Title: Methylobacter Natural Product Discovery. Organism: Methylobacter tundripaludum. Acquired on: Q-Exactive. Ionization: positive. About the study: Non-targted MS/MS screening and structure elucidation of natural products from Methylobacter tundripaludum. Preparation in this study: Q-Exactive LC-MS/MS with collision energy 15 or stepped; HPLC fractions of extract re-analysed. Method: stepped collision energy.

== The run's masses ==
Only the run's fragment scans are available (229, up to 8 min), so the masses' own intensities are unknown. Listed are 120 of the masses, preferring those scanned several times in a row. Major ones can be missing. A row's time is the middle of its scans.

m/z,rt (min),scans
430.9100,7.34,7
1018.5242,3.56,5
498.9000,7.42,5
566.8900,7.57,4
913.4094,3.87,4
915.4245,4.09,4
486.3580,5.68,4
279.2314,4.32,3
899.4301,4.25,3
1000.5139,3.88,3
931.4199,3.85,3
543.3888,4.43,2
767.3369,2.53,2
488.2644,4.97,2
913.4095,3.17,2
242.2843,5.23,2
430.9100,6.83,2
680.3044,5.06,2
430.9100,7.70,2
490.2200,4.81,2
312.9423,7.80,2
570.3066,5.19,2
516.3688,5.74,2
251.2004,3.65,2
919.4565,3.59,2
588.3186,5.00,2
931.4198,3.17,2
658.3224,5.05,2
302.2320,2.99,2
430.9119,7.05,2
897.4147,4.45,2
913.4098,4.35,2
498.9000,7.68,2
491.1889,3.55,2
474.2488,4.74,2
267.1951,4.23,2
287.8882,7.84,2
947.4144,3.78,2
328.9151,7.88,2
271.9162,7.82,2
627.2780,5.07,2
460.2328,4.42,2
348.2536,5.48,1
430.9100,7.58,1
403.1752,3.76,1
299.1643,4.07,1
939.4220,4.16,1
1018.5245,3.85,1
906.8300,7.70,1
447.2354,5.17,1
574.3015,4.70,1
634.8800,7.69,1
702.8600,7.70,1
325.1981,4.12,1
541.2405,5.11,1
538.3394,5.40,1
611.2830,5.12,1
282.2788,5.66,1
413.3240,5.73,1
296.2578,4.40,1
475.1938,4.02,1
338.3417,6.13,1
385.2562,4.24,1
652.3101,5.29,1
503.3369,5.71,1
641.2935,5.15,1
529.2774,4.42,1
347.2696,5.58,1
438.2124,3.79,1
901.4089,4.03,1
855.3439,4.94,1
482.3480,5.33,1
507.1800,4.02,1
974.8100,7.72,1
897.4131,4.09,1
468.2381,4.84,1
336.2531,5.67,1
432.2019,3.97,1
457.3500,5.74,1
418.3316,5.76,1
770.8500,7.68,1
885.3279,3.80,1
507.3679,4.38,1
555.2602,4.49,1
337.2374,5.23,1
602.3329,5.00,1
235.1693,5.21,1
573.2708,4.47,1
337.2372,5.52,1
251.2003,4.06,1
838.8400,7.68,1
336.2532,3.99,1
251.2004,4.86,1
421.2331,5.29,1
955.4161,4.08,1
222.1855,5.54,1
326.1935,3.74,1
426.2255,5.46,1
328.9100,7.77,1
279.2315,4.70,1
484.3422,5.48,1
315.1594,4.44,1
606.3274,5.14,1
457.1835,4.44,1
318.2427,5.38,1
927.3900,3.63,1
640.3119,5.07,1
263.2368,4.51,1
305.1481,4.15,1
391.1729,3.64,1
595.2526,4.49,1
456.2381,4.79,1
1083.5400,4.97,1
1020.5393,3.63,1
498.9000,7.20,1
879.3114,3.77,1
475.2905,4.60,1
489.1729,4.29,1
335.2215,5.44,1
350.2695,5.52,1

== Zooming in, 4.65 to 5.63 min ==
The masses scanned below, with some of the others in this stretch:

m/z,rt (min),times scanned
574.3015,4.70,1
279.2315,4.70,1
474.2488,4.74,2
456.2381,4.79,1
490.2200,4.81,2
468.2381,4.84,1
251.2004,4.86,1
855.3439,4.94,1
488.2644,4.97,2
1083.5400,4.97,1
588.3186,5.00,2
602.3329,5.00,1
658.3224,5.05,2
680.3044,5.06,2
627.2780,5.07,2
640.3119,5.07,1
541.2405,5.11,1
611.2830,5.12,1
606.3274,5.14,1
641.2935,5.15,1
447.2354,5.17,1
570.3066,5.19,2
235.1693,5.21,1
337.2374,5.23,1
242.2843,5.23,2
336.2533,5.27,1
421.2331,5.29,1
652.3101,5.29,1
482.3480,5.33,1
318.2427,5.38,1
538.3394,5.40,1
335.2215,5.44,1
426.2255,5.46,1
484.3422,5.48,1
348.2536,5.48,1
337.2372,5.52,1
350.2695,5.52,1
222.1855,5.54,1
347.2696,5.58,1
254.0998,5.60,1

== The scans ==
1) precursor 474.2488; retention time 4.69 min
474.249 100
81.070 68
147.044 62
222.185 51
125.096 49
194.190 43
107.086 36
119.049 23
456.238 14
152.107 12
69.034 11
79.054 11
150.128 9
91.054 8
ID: C26H36NO7+; most likely C26H35NO7 as [M+H]+. No structure assigned. (p = 0.74).
Peak formulas, by exact mass: m/z 474.249 C26H36NO7+ (precursor); m/z 456.238 C26H34NO6+ loss of H2O; m/z 222.185 C14H24NO+; m/z 194.190 C13H24N+; m/z 152.107 C9H14NO+; m/z 150.128 C10H16N+; m/z 147.044 C9H7O2+; m/z 125.096 C8H13O+; m/z 119.049 C8H7O+; m/z 107.086 C8H11+; m/z 91.054 C7H7+; m/z 81.070 C6H9+; m/z 79.054 C6H7+; m/z 69.034 C4H5O+

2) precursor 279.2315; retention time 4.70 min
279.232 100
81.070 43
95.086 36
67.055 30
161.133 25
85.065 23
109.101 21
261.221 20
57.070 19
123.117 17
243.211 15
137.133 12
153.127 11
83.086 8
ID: Composition C18H31O2+; not identified further. (p = 1.00).
Peak formulas, by exact mass: m/z 279.232 C18H31O2+ (precursor); m/z 261.221 C18H29O+ loss of H2O; m/z 243.211 C18H27+ loss of 2 H2O; m/z 161.133 C12H17+ loss of C6H14O2; m/z 153.127 C10H17O+ loss of C8H14O; m/z 137.133 C10H17+ loss of C8H14O2; m/z 123.117 C9H15+ loss of C9H16O2; m/z 109.101 C8H13+ loss of C10H18O2; m/z 95.086 C7H11+ loss of C11H20O2; m/z 85.065 C5H9O+ loss of C13H22O; m/z 83.086 C6H11+ loss of C12H20O2; m/z 81.070 C6H9+ loss of C12H22O2; m/z 67.055 C5H7+; m/z 57.070 C4H9+

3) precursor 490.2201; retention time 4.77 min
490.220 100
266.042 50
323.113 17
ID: Composition C27H33NNaO6+; not identified further. This ion alone may not settle the call. (p = 0.97).
Peak formulas, by exact mass: m/z 490.220 C27H33NNaO6+ (precursor); m/z 323.113 C17H18NNaO4+•; m/z 266.042 C13H9NNaO4+

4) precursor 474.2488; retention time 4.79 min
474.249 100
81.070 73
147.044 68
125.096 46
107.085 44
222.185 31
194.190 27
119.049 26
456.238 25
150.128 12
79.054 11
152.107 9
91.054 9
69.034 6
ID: Tentative composition C26H36NO7+. (p = 0.74).
Peak formulas, by exact mass: m/z 474.249 C26H36NO7+ (precursor); m/z 456.238 C26H34NO6+ loss of H2O; m/z 222.185 C14H24NO+; m/z 194.190 C13H24N+; m/z 152.107 C9H14NO+; m/z 150.128 C10H16N+; m/z 147.044 C9H7O2+; m/z 125.096 C8H13O+; m/z 119.049 C8H7O+; m/z 107.085 C8H11+; m/z 91.054 C7H7+; m/z 81.070 C6H9+; m/z 79.054 C6H7+; m/z 69.034 C4H5O+

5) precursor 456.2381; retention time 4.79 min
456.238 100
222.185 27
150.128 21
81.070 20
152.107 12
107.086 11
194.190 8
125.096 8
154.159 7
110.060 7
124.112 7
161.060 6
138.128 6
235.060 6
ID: Elutes with scan 1, and together they fit one molecule, C26H35NO7, as [M+H]+ there and [M+H-H2O]+ here. The ion is then C26H34NO6+.
Peak formulas, by exact mass: m/z 456.238 C26H34NO6+ (precursor); m/z 235.060 C12H11O5+; m/z 222.185 C14H24NO+; m/z 194.190 C13H24N+; m/z 161.060 C10H9O2+; m/z 154.159 C10H20N+; m/z 152.107 C9H14NO+; m/z 150.128 C10H16N+; m/z 138.128 C9H16N+; m/z 125.096 C8H13O+; m/z 124.112 C8H14N+; m/z 110.060 C6H8NO+; m/z 107.086 C8H11+; m/z 81.070 C6H9+

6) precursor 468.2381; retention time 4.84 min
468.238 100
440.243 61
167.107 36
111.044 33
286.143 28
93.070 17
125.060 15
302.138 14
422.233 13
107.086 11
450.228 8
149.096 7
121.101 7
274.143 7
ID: Composition C27H34NO6+; not identified further. (p = 0.99).
Peak formulas, by exact mass: m/z 468.238 C27H34NO6+ (precursor); m/z 450.228 C27H32NO5+ loss of H2O; m/z 440.243 C26H34NO5+ loss of CO; m/z 422.233 C26H32NO4+ loss of CH2O2; m/z 302.138 C17H20NO4+ loss of C10H14O2; m/z 286.143 C17H20NO3+ loss of C10H14O3; m/z 274.143 C16H20NO3+ loss of C11H14O3; m/z 167.107 C10H15O2+; m/z 149.096 C10H13O+; m/z 125.060 C7H9O2+; m/z 121.101 C9H13+; m/z 111.044 C6H7O2+; m/z 107.086 C8H11+; m/z 93.070 C7H9+

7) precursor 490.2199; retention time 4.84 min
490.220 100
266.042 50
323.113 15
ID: Composition C27H33NNaO6+; not identified further. This ion alone may not settle the call. (p = 0.97).
Peak formulas, by exact mass: m/z 490.220 C27H33NNaO6+ (precursor); m/z 323.113 C17H18NNaO4+•; m/z 266.042 C13H9NNaO4+

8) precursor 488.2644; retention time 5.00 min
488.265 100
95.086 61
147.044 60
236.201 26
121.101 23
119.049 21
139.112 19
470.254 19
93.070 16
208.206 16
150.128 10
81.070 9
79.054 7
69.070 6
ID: Composition C27H38NO7+; not identified further. (p = 0.98).
Peak formulas, by exact mass: m/z 488.265 C27H38NO7+ (precursor); m/z 470.254 C27H36NO6+ loss of H2O; m/z 236.201 C15H26NO+; m/z 208.206 C14H26N+; m/z 150.128 C10H16N+; m/z 147.044 C9H7O2+; m/z 139.112 C9H15O+; m/z 121.101 C9H13+; m/z 119.049 C8H7O+; m/z 95.086 C7H11+; m/z 93.070 C7H9+; m/z 81.070 C6H9+; m/z 79.054 C6H7+; m/z 69.070 C5H9+

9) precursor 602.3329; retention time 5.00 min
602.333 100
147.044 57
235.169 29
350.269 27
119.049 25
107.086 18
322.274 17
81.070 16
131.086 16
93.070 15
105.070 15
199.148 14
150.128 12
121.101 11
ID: Tentative formulas, best first: C33H48NO9+, score 0.83. If C33H48NO9+: assigned ions: 350.269 C21H36NO3+, 322.274 C20H36NO2+, 235.169 C15H23O2+, 199.148 C15H19+, 150.128 C10H16N+, 147.044 C9H7O2+, 131.086 C10H11+, 121.101 C9H13+, 119.049 C8H7O+, 107.086 C8H11+, 105.070 C8H9+, 93.070 C7H9+, 81.070 C6H9+.

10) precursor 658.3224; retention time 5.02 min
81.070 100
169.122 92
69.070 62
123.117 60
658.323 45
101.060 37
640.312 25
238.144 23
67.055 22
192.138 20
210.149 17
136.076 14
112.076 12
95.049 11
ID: Tentative formulas, best first: C35H48NO11+, score 0.81. If C35H48NO11+: peaks explained: 640.312 C35H46NO10+, 238.144 C13H20NO3+, 210.149 C12H20NO2+, 192.138 C12H18NO+, 169.122 C10H17O2+, 136.076 C8H10NO+, 123.117 C9H15+, 112.076 C6H10NO+, 101.060 C5H9O2+, 95.049 C6H7O+, 81.070 C6H9+, 69.070 C5H9+, 67.055 C5H7+. Precursor loses H2O to 640.312.

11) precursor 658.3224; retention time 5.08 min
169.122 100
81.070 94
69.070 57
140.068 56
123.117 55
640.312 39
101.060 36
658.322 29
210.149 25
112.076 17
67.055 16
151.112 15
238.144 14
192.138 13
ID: Tentative formulas, best first: C33H49NNaO11+, score 0.23. Precursor loses H2O to 640.312. Low-mass fragments fit 169.122 C10H17O2+, 151.112 C10H15O+, 123.117 C9H15+, 112.076 C6H10NO+, 101.060 C5H9O2+, 81.070 C6H9+, 69.070 C5H9+, 67.055 C5H7+.

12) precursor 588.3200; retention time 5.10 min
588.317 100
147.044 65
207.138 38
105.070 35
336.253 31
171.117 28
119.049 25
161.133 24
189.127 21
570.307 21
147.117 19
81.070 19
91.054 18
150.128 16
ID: Tentative composition C32H46NO9+. A better scan would help confirm this. (p = 0.55).
Peak formulas, by exact mass: m/z 588.317 C32H46NO9+ (precursor); m/z 570.307 C32H44NO8+ loss of H2O; m/z 336.253 C20H34NO3+; m/z 207.138 C13H19O2+; m/z 189.127 C13H17O+; m/z 171.117 C13H15+; m/z 161.133 C12H17+; m/z 150.128 C10H16N+; m/z 147.117 C11H15+; m/z 147.044 C9H7O2+; m/z 119.049 C8H7O+; m/z 105.070 C8H9+; m/z 91.054 C7H7+; m/z 81.070 C6H9+

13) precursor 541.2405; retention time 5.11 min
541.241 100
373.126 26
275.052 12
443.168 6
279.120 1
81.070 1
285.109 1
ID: C28H38NaO9+; most likely C28H38O9 as [M+Na]+. No structure assigned. (p = 0.79).
Peak formulas, by exact mass: m/z 541.241 C28H38NaO9+ (precursor); m/z 443.168 C22H28NaO8+ loss of C6H10O; m/z 373.126 C18H22NaO7+ loss of C10H16O2; m/z 279.120 C13H20NaO5+; m/z 275.052 C12H12NaO6+; m/z 81.070 C6H9+

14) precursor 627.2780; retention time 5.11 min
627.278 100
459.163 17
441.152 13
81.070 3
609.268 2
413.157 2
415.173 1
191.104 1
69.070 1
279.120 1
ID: C32H44NaO11+; most likely C32H44O11 as [M+Na]+. No structure assigned. (p = 0.98).
Peak formulas, by exact mass: m/z 627.278 C32H44NaO11+ (precursor); m/z 609.268 C32H42NaO10+ loss of H2O; m/z 441.152 C22H26NaO8+ loss of C10H18O3; m/z 415.173 C21H28NaO7+; m/z 413.157 C21H26NaO7+; m/z 279.120 C13H20NaO5+; m/z 191.104 C10H16NaO2+; m/z 81.070 C6H9+; m/z 69.070 C5H9+

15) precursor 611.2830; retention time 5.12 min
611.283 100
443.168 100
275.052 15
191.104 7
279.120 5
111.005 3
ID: C32H44NaO10+; most likely C32H44O10 as [M+Na]+. No structure assigned. (p = 0.92).
Peak formulas, by exact mass: m/z 611.283 C32H44NaO10+ (precursor); m/z 279.120 C13H20NaO5+; m/z 275.052 C12H12NaO6+; m/z 191.104 C10H16NaO2+

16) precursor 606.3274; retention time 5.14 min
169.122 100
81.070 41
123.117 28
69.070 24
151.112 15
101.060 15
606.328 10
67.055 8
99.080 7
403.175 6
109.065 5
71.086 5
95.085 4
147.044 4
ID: Appears at about the same time as scan 15, and the two masses fit one molecule, C32H44O10, as [M+Na]+ there and [M+NH4]+ here. Going by this scan only: Tentative formulas, best first: C32H48NO10+, score 0.83. The first would be C32H44O10 as [M+NH4]+. If C32H48NO10+: assigned product ions: 403.175 C22H27O7+, 169.122 C10H17O2+, 151.112 C10H15O+, 147.044 C9H7O2+, 123.117 C9H15+, 109.065 C7H9O+, 101.060 C5H9O2+, 99.080 C6H11O+, 95.085 C7H11+, 81.070 C6H9+, 71.086 C5H11+, 69.070 C5H9+, 67.055 C5H7+.

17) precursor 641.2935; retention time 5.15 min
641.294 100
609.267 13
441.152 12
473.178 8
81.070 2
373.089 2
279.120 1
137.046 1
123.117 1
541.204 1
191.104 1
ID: Tentative formulas, best first: C33H46NaO11+, score 0.46. Precursor loses CH4O to 609.267. Low-mass fragments fit 123.117 C9H15+, 81.070 C6H9+.

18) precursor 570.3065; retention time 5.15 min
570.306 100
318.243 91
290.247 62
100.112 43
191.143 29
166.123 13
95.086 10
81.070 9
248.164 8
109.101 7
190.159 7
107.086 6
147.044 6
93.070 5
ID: Tentative composition C32H44NO8+. A better scan would help confirm this. (p = 0.81).
Peak formulas, by exact mass: m/z 570.306 C32H44NO8+ (precursor); m/z 318.243 C20H32NO2+; m/z 290.247 C19H32NO+; m/z 248.164 C15H22NO2+; m/z 191.143 C13H19O+; m/z 190.159 C13H20N+; m/z 166.123 C10H16NO+; m/z 147.044 C9H7O2+; m/z 109.101 C8H13+; m/z 107.086 C8H11+; m/z 100.112 C6H14N+; m/z 95.086 C7H11+; m/z 93.070 C7H9+; m/z 81.070 C6H9+

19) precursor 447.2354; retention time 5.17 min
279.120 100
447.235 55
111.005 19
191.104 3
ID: C23H36NaO7+; most likely C23H36O7 as [M+Na]+. No structure assigned. (p = 0.78).
Peak formulas, by exact mass: m/z 447.235 C23H36NaO7+ (precursor); m/z 279.120 C13H20NaO5+ loss of C10H16O2; m/z 111.005 C3H4NaO3+

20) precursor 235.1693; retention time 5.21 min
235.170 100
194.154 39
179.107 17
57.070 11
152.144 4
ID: Composition C15H23O2+; not identified further.

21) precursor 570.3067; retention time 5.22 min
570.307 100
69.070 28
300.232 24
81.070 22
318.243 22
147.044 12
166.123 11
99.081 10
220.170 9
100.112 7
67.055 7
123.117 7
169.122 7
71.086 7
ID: Tentative composition C32H44NO8+. A better scan would help confirm this. (p = 0.83).
Peak formulas, by exact mass: m/z 570.307 C32H44NO8+ (precursor); m/z 318.243 C20H32NO2+; m/z 300.232 C20H30NO+; m/z 220.170 C14H22NO+; m/z 169.122 C10H17O2+; m/z 166.123 C10H16NO+; m/z 147.044 C9H7O2+; m/z 123.117 C9H15+; m/z 100.112 C6H14N+; m/z 99.081 C6H11O+; m/z 81.070 C6H9+; m/z 71.086 C5H11+; m/z 69.070 C5H9+; m/z 67.055 C5H7+

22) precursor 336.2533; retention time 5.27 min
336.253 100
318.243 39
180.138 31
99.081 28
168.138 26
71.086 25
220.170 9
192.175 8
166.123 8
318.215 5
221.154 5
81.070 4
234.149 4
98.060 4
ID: C20H34NO3+; most likely C20H33NO3 as [M+H]+. No structure assigned. (p = 0.80).
Peak formulas, by exact mass: m/z 336.253 C20H34NO3+ (precursor); m/z 318.243 C20H32NO2+ loss of H2O; m/z 234.149 C14H20NO2+ loss of C6H14O; m/z 221.154 C14H21O2+ loss of C6H13NO; m/z 220.170 C14H22NO+ loss of C6H12O2; m/z 192.175 C13H22N+ loss of C7H12O3; m/z 180.138 C11H18NO+ loss of C9H16O2; m/z 168.138 C10H18NO+ loss of C10H16O2; m/z 166.123 C10H16NO+ loss of C10H18O2; m/z 99.081 C6H11O+; m/z 98.060 C5H8NO+; m/z 81.070 C6H9+; m/z 71.086 C5H11+

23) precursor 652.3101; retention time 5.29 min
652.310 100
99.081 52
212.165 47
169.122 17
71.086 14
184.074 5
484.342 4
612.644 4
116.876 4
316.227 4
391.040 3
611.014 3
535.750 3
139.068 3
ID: Low-mass fragments fit 169.122 C10H17O2+, 99.081 C6H11O+, 71.086 C5H11+.

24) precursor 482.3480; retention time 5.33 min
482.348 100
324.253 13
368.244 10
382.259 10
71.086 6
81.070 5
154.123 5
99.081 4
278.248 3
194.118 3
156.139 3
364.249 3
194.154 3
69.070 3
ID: Tentative formulas, best first: C27H48NO6+, score 0.87. If C27H48NO6+: assigned ions: 382.259 C21H36NO5+, 368.244 C20H34NO5+, 364.249 C21H34NO4+, 324.253 C19H34NO3+, 278.248 C18H32NO+, 194.154 C12H20NO+, 194.118 C11H16NO2+, 156.139 C9H18NO+, 154.123 C9H16NO+, 99.081 C6H11O+, 81.070 C6H9+, 71.086 C5H11+, 69.070 C5H9+.

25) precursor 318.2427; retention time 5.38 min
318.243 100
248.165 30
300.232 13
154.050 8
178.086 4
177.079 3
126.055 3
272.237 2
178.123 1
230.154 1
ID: C20H32NO2+; most likely C20H31NO2 as [M+H]+. No structure assigned. (p = 0.80).
Peak formulas, by exact mass: m/z 318.243 C20H32NO2+ (precursor); m/z 300.232 C20H30NO+ loss of H2O; m/z 272.237 C19H30N+ loss of CH2O2; m/z 248.165 C15H22NO2+ loss of C5H10; m/z 178.086 C10H12NO2+ loss of C10H20; m/z 177.079 C10H11NO2+•; m/z 126.055 C6H8NO2+ loss of C14H24

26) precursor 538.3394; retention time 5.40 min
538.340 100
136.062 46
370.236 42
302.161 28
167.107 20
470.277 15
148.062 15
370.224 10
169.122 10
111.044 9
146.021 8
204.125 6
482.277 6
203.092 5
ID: Precursor loses C4H8 to 482.277, C5H8 to 470.277. Low-mass fragments fit 169.122 C10H17O2+, 148.062 C6H6N5+, 111.044 C6H7O2+.

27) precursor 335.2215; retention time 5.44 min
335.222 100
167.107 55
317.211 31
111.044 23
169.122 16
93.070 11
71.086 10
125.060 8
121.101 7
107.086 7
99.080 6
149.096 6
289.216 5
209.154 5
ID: Composition C20H31O4+; not identified further. (p = 0.99).
Peak formulas, by exact mass: m/z 335.222 C20H31O4+ (precursor); m/z 317.211 C20H29O3+ loss of H2O; m/z 289.216 C19H29O2+ loss of CH2O2; m/z 209.154 C13H21O2+ loss of C7H10O2; m/z 169.122 C10H17O2+ loss of C10H14O2; m/z 167.107 C10H15O2+ loss of C10H16O2; m/z 149.096 C10H13O+ loss of C10H18O3; m/z 125.060 C7H9O2+; m/z 121.101 C9H13+; m/z 111.044 C6H7O2+; m/z 107.086 C8H11+; m/z 99.080 C6H11O+; m/z 93.070 C7H9+; m/z 71.086 C5H11+

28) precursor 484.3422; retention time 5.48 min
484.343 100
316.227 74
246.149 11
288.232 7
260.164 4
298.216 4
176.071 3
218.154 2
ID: C30H46NO4+; most likely C30H45NO4 as [M+H]+. No structure assigned. (p = 0.71).
Peak formulas, by exact mass: m/z 484.343 C30H46NO4+ (precursor); m/z 316.227 C20H30NO2+ loss of C10H16O2; m/z 298.216 C20H28NO+ loss of C10H18O3; m/z 288.232 C19H30NO+ loss of C11H16O3; m/z 260.164 C16H22NO2+; m/z 246.149 C15H20NO2+; m/z 176.071 C10H10NO2+

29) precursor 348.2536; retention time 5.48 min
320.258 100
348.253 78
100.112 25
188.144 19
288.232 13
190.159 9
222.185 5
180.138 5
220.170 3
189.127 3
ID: Composition C21H34NO3+; not identified further. (p = 0.98).
Peak formulas, by exact mass: m/z 348.253 C21H34NO3+ (precursor); m/z 320.258 C20H34NO2+ loss of CO; m/z 288.232 C19H30NO+ loss of C2H4O2; m/z 222.185 C14H24NO+ loss of C7H10O2; m/z 190.159 C13H20N+ loss of C8H14O3; m/z 188.144 C13H18N+ loss of C8H16O3; m/z 180.138 C11H18NO+ loss of C10H16O2; m/z 100.112 C6H14N+

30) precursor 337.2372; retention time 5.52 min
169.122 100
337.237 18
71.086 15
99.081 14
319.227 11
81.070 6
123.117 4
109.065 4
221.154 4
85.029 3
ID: Composition C20H33O4+; not identified further. (p = 1.00).
Peak formulas, by exact mass: m/z 337.237 C20H33O4+ (precursor); m/z 319.227 C20H31O3+ loss of H2O; m/z 169.122 C10H17O2+ loss of C10H16O2; m/z 123.117 C9H15+; m/z 99.081 C6H11O+; m/z 81.070 C6H9+; m/z 71.086 C5H11+

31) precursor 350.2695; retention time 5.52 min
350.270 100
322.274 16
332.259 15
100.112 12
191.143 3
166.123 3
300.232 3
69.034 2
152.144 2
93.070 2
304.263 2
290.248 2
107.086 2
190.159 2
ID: C21H36NO3+; most likely C21H35NO3 as [M+H]+. No structure assigned. (p = 0.71).
Peak formulas, by exact mass: m/z 350.270 C21H36NO3+ (precursor); m/z 332.259 C21H34NO2+ loss of H2O; m/z 322.274 C20H36NO2+ loss of CO; m/z 304.263 C20H34NO+ loss of CH2O2; m/z 300.232 C20H30NO+; m/z 290.248 C19H32NO+ loss of C2H4O2; m/z 191.143 C13H19O+ loss of C8H17NO2; m/z 190.159 C13H20N+ loss of C8H16O3; m/z 166.123 C10H16NO+ loss of C11H20O2; m/z 152.144 C10H18N+ loss of C11H18O3; m/z 107.086 C8H11+; m/z 100.112 C6H14N+; m/z 93.070 C7H9+; m/z 69.034 C4H5O+

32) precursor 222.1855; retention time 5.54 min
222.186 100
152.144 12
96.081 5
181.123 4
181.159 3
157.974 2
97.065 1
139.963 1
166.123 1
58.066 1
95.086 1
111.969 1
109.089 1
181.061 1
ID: Tentative composition C14H24NO+. (p = 0.74).
Peak formulas, by exact mass: m/z 222.186 C14H24NO+ (precursor); m/z 181.159 C12H21O+ loss of C2H3N; m/z 166.123 C10H16NO+ loss of C4H8; m/z 152.144 C10H18N+ loss of C4H6O; m/z 97.065 C6H9O+ loss of C8H15N; m/z 96.081 C6H10N+ loss of C8H14O; m/z 95.086 C7H11+ loss of C7H13NO; m/z 58.066 C3H8N+ loss of C11H16O

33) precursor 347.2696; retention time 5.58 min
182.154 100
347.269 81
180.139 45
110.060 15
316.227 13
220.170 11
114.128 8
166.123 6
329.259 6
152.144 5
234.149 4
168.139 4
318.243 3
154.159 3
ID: C21H35N2O2+; most likely C21H34N2O2 as [M+H]+. No structure assigned. (p = 0.78).
Peak formulas, by exact mass: m/z 347.269 C21H35N2O2+ (precursor); m/z 329.259 C21H33N2O+ loss of H2O; m/z 316.227 C20H30NO2+ loss of CH5N; m/z 220.170 C14H22NO+ loss of C7H13NO; m/z 182.154 C11H20NO+ loss of C10H15NO; m/z 180.139 C11H18NO+ loss of C10H17NO; m/z 166.123 C10H16NO+ loss of C11H19NO; m/z 152.144 C10H18N+ loss of C11H17NO2; m/z 114.128 C7H16N+; m/z 110.060 C6H8NO+

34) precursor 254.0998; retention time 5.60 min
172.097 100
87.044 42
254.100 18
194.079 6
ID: Tentatively 2-[acetyl(2-acetyloxyethyl)amino]ethyl acetate, CC(=O)OCCN(CCOC(C)=O)C(C)=O (C10H17NO5, [M+Na]+). (p = 0.65).
Peak formulas, by exact mass: m/z 254.100 C10H17NNaO5+ (precursor); m/z 194.079 C8H13NNaO3+ loss of C2H4O2; m/z 172.097 C8H14NO3+ loss of C2H3NaO2; m/z 87.044 C4H7O2+ loss of C6H10NNaO3
Ranked candidates for C10H17NO5 [M+Na]+: 2-[acetyl(2-acetyloxyethyl)amino]ethyl acetate, CC(=O)OCCN(CCOC(C)=O)C(C)=O, p=65%; other, p=35%

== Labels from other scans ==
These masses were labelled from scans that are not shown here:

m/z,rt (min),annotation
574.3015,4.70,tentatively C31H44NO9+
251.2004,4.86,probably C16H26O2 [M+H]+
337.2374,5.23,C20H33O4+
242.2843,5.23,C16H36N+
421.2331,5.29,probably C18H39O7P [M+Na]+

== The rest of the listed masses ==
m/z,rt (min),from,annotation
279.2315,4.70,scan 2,C18H31O2+
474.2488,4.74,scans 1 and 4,probably C26H35NO7 [M+H]+
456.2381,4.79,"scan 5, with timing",probably [M+H-H2O]+ of the molecule that gives 474.2488 (C26H35NO7)
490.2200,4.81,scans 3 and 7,probably C27H33NNaO6+
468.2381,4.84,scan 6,C27H34NO6+
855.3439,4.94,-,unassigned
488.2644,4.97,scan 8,C27H38NO7+
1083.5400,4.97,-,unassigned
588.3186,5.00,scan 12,tentatively C32H46NO9+
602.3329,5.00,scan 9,unassigned
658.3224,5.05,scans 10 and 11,unassigned
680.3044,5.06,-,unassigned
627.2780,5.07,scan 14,probably C32H44O11 [M+Na]+
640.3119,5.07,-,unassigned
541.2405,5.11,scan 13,probably C28H38O9 [M+Na]+
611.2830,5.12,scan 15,probably C32H44O10 [M+Na]+
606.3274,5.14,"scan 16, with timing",probably [M+NH4]+ of the molecule that gives 611.2830 (C32H44O10)
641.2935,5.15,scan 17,unassigned
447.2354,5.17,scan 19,probably C23H36O7 [M+Na]+
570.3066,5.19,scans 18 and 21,tentatively C32H44NO8+
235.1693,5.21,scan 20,probably C15H23O2+
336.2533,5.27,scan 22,probably C20H33NO3 [M+H]+
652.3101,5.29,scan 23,unassigned
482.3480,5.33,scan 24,unassigned
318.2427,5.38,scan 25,probably C20H31NO2 [M+H]+
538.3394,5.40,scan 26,unassigned
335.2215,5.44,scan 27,C20H31O4+
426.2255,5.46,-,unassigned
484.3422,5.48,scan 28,probably C30H45NO4 [M+H]+
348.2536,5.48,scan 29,C21H34NO3+
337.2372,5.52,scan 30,C20H33O4+
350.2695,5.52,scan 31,probably C21H35NO3 [M+H]+
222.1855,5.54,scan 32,tentatively C14H24NO+
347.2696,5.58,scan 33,probably C21H34N2O2 [M+H]+
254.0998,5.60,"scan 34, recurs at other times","tentatively 2-[acetyl(2-acetyloxyethyl)amino]ethyl acetate, C10H17NO5 [M+Na]+, usually a lab contaminant (perhaps background, or a peak's tail)"

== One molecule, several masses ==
- At 4.74 min, 2 masses probably come from one molecule, C26H35NO7: 474.2488 [M+H]+ and 456.2381 [M+H-H2O]+.
- At 5.12 min, 2 masses probably come from one molecule, C32H44O10: 611.2830 [M+Na]+ and 606.3274 [M+NH4]+.